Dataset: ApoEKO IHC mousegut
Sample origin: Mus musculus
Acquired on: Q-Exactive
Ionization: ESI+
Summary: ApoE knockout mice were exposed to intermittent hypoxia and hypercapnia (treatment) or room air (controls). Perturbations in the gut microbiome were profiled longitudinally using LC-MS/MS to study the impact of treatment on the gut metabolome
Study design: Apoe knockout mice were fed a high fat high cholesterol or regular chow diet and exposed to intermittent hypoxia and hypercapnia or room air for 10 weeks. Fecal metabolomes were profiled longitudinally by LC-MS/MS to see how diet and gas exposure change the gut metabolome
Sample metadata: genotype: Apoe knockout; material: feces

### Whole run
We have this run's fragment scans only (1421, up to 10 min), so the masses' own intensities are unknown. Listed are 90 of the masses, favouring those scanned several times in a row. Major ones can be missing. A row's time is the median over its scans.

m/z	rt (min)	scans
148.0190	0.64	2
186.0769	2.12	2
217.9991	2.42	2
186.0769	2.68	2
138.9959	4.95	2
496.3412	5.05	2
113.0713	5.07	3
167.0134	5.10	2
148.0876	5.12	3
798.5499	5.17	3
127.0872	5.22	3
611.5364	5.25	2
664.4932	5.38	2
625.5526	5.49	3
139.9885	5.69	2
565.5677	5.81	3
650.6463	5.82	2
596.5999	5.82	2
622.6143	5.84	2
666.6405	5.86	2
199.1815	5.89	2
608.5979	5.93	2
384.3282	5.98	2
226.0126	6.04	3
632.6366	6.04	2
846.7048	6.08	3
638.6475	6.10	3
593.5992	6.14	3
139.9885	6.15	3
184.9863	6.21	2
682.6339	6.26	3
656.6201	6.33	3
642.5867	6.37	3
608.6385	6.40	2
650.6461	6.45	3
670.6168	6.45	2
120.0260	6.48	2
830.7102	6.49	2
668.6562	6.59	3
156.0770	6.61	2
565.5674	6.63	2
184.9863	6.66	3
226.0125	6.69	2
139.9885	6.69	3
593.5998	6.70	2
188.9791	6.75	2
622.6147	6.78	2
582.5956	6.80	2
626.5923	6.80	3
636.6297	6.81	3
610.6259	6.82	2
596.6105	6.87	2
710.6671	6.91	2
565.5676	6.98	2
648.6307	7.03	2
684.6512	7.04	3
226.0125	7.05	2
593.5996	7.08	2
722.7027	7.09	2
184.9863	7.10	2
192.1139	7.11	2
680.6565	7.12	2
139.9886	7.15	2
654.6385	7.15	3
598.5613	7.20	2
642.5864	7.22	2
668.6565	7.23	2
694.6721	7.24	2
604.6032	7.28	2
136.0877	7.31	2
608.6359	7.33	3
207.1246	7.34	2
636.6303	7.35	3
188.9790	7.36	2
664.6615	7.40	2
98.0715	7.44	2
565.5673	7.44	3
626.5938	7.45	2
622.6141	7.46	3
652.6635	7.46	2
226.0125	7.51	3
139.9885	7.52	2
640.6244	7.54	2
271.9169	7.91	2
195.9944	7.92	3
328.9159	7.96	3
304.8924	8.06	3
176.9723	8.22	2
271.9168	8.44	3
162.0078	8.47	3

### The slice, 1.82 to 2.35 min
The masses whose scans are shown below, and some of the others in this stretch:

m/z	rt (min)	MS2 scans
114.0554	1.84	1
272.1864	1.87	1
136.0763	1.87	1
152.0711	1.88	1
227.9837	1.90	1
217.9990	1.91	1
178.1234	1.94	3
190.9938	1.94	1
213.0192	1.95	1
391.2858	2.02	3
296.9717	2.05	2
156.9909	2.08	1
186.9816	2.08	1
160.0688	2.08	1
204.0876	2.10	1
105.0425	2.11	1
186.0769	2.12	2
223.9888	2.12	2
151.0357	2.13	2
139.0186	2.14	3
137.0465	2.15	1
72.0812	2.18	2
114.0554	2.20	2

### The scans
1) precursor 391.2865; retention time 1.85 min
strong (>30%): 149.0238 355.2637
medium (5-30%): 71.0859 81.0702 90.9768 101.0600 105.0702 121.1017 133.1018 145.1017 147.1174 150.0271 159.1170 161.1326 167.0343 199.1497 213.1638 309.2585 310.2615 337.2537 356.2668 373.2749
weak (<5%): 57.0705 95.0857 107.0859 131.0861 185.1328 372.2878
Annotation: Ion formula C24H39O4+; adduct and structure open. Confidence 1.00. Likely class: Steroids and steroid derivatives.
Assigned peaks:
373.2749 = C24H37O3+ loss of H2O
355.2637 = C24H35O2+ loss of 2 H2O
337.2537 = C24H33O+ loss of 3 H2O
309.2585 = C23H33+
213.1638 = C16H21+
199.1497 = C15H19+
167.0343 = C8H7O4+
161.1326 = C12H17+
159.1170 = C12H15+
149.0238 = C8H5O3+
147.1174 = C11H15+
145.1017 = C11H13+
133.1018 = C10H13+
131.0861 = C10H11+
121.1017 = C9H13+
107.0859 = C8H11+
105.0702 = C8H9+
101.0600 = C5H9O2+
81.0702 = C6H9+
71.0859 = C5H11+
57.0705 = C4H9+

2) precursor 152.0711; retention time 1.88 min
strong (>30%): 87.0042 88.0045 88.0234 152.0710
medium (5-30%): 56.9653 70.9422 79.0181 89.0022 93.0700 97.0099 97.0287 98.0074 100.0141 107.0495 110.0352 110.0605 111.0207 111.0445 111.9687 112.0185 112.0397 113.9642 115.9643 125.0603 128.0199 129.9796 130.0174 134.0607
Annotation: Best ion formula, uncertain: C8H10NO2+. The call may need more than this one scan. Some main peaks are unassigned, so the spectrum may be mixed.

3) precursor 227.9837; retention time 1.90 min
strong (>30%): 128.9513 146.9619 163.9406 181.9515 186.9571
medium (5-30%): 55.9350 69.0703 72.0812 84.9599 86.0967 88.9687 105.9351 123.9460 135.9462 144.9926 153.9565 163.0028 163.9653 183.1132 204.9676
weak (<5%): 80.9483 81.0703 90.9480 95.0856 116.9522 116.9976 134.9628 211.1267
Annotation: Reads as inorganic or metal-containing ion. Confidence 0.80.

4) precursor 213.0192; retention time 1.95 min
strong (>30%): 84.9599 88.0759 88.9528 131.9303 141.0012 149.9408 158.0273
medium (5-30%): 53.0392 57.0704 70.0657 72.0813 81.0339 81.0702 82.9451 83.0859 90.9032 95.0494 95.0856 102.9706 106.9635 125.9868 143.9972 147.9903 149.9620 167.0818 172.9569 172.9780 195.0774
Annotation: Reads as inorganic or metal-containing ion. Confidence 0.80.

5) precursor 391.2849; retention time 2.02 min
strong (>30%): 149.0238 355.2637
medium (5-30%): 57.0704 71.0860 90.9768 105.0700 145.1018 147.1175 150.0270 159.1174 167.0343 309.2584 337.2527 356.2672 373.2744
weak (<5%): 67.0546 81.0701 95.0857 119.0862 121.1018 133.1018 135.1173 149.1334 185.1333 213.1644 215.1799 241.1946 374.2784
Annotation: Ion formula C24H39O4+; adduct and structure open. Confidence 1.00.
Assigned peaks:
373.2744 = C24H37O3+ loss of H2O
355.2637 = C24H35O2+ loss of 2 H2O
337.2527 = C24H33O+ loss of 3 H2O
309.2584 = C23H33+
215.1799 = C16H23+
185.1333 = C14H17+
167.0343 = C8H7O4+
159.1174 = C12H15+
149.1334 = C11H17+
149.0238 = C8H5O3+
147.1175 = C11H15+
145.1018 = C11H13+
135.1173 = C10H15+
121.1018 = C9H13+
105.0700 = C8H9+
71.0860 = C5H11+
57.0704 = C4H9+

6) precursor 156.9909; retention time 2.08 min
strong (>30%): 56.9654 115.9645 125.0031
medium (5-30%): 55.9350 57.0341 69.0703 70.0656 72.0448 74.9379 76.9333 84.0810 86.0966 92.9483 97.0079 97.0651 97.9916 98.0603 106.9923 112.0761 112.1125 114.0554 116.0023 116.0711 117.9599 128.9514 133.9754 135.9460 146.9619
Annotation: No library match. Formula: undetermined.

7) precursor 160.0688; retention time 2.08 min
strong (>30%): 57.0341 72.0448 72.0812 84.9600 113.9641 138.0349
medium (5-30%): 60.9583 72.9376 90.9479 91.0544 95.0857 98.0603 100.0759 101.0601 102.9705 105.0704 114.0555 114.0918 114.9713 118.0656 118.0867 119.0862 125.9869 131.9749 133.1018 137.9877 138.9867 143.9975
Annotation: Best ion formula, uncertain: C7H11O4+. What was isolated is the M+1 isotope of that ion.

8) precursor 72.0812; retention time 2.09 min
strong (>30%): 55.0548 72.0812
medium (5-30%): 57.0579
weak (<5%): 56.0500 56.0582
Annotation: Best ion formula, uncertain: C4H10N+. Confidence 0.87.
Assigned peaks:
72.0812 = C4H10N+ precursor
55.0548 = C4H7+ loss of NH3

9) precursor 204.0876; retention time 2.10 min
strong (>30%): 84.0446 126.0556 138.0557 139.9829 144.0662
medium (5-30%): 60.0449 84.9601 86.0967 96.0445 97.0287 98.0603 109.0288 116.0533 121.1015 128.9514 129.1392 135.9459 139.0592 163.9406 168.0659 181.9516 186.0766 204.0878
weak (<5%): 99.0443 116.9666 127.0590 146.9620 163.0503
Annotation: Tentatively N-acetylglucosamine, CC(=O)NC1C(O)OC(CO)C(O)C1O or a related isomer (C8H15NO6, [M+H-H2O]+). Confidence 0.65.
Candidates for C8H15NO6 [M+H-H2O]+, with the chance of each:
N-acetylglucosamine, CC(=O)NC1C(O)OC(CO)C(O)C1O: 0.17
N-Acetyl-D-Mannosamine, CC(=O)NC(C=O)C(O)C(O)C(O)CO: 0.06
none of these: 0.77
Assigned peaks:
204.0878 = C8H14NO5+ precursor
186.0766 = C8H12NO4+ loss of H2O
168.0659 = C8H10NO3+ loss of 2 H2O
144.0662 = C6H10NO3+ loss of C2H4O2
138.0557 = C7H8NO2+
126.0556 = C6H8NO2+ loss of C2H6O3
109.0288 = C6H5O2+
99.0443 = C5H7O2+
98.0603 = C5H8NO+
97.0287 = C5H5O2+
96.0445 = C5H6NO+
86.0967 = C5H12N+
84.0446 = C4H6NO+
60.0449 = C2H6NO+

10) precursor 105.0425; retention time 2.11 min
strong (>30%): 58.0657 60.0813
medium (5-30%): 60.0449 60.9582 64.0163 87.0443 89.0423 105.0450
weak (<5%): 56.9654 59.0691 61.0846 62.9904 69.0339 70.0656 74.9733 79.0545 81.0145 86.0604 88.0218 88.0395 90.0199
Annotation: Ion formula C4H6N2Na+; adduct and structure open. This ion alone may not settle the call.

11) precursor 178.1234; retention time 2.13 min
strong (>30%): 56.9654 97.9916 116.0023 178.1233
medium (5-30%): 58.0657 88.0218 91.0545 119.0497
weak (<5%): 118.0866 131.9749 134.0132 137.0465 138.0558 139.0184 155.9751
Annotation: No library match. Formula: undetermined. Neutral losses: C3H9N to 119.0497. Fragments with one fitting formula: 91.0545 C7H7+, 58.0657 C3H8N+.

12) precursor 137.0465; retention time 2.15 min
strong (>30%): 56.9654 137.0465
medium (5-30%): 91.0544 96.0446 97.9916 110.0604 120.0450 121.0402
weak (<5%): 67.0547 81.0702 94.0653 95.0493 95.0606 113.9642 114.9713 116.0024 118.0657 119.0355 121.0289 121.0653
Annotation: Best ion formula, uncertain: C5H5N4O+. This scan alone may not settle the call.

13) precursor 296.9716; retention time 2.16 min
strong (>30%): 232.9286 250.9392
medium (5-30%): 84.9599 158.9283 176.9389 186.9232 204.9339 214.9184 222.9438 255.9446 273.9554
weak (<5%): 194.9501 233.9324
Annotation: Reads as inorganic or metal-containing ion. Confidence 0.80.

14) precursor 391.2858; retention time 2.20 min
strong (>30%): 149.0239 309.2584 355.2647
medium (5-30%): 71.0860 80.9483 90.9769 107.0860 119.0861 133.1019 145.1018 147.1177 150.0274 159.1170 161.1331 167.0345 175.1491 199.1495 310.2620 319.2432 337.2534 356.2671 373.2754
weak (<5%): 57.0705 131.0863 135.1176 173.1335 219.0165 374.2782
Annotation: Ion formula C24H39O4+; adduct and structure open. Confidence 1.00.
Assigned peaks:
373.2754 = C24H37O3+ loss of H2O
355.2647 = C24H35O2+ loss of 2 H2O
337.2534 = C24H33O+ loss of 3 H2O
319.2432 = C24H31+
309.2584 = C23H33+
199.1495 = C15H19+
175.1491 = C13H19+
173.1335 = C13H17+
167.0345 = C8H7O4+
161.1331 = C12H17+
159.1170 = C12H15+
149.0239 = C8H5O3+
147.1177 = C11H15+
145.1018 = C11H13+
135.1176 = C10H15+
133.1019 = C10H13+
119.0861 = C9H11+
107.0860 = C8H11+
71.0860 = C5H11+

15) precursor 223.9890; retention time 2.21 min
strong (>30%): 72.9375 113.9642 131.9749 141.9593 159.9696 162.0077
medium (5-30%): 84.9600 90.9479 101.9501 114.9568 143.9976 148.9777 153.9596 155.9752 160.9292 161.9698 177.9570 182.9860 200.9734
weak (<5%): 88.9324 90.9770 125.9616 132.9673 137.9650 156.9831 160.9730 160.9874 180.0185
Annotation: Reads as inorganic or metal-containing ion. Confidence 0.80.

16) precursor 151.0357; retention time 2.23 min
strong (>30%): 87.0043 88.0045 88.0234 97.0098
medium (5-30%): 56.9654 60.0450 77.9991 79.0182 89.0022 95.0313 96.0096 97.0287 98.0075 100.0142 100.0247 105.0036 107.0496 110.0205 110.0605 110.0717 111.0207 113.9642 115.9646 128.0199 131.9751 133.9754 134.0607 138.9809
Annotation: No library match. Formula: undetermined. Fragments with one fitting formula: 97.0287 C5H5O2+.

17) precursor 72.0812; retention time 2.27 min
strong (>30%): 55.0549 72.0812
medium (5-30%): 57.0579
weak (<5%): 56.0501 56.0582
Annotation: Best ion formula, uncertain: C4H10N+. Confidence 0.87.
Assigned peaks:
72.0812 = C4H10N+ precursor
55.0549 = C4H7+ loss of NH3

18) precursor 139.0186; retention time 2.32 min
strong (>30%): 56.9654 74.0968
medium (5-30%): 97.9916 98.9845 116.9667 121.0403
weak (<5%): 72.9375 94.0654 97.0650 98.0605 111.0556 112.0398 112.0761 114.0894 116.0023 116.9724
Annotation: Reads as inorganic or metal-containing ion. This scan alone may not settle the call. Confidence 0.78.

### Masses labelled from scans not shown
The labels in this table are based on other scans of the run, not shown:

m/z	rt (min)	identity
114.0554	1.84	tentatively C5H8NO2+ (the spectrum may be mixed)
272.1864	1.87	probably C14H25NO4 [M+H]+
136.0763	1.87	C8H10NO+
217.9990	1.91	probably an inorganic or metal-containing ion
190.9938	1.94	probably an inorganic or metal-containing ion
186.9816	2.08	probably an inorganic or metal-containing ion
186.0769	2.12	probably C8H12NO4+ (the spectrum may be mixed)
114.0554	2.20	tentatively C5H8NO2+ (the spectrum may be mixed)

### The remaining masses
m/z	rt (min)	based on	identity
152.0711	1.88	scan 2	tentatively C8H10NO2+ (the spectrum may be mixed)
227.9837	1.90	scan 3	probably an inorganic or metal-containing ion
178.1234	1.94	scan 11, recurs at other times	not assigned (perhaps background, or a peak's tail)
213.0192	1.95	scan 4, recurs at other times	probably an inorganic or metal-containing ion (perhaps background, or a peak's tail)
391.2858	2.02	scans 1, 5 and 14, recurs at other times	C24H39O4+ (perhaps background, or a peak's tail)
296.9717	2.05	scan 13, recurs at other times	probably an inorganic or metal-containing ion (perhaps background, or a peak's tail)
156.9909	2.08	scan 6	not assigned
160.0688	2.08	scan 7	perhaps an isotope peak of C7H11O4+
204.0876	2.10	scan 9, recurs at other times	tentatively N-acetylglucosamine or an isomer, C8H15NO6 [M+H-H2O]+ (perhaps background, or a peak's tail)
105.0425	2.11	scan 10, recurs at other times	probably C4H6N2Na+ (perhaps background, or a peak's tail)
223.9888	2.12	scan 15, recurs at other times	probably an inorganic or metal-containing ion (perhaps background, or a peak's tail)
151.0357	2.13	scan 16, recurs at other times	not assigned (perhaps background, or a peak's tail)
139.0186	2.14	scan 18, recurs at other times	probably an inorganic or metal-containing ion (perhaps background, or a peak's tail)
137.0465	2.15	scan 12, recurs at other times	tentatively C5H5N4O+ (perhaps background, or a peak's tail)
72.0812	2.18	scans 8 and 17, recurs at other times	tentatively C4H10N+ (perhaps background, or a peak's tail)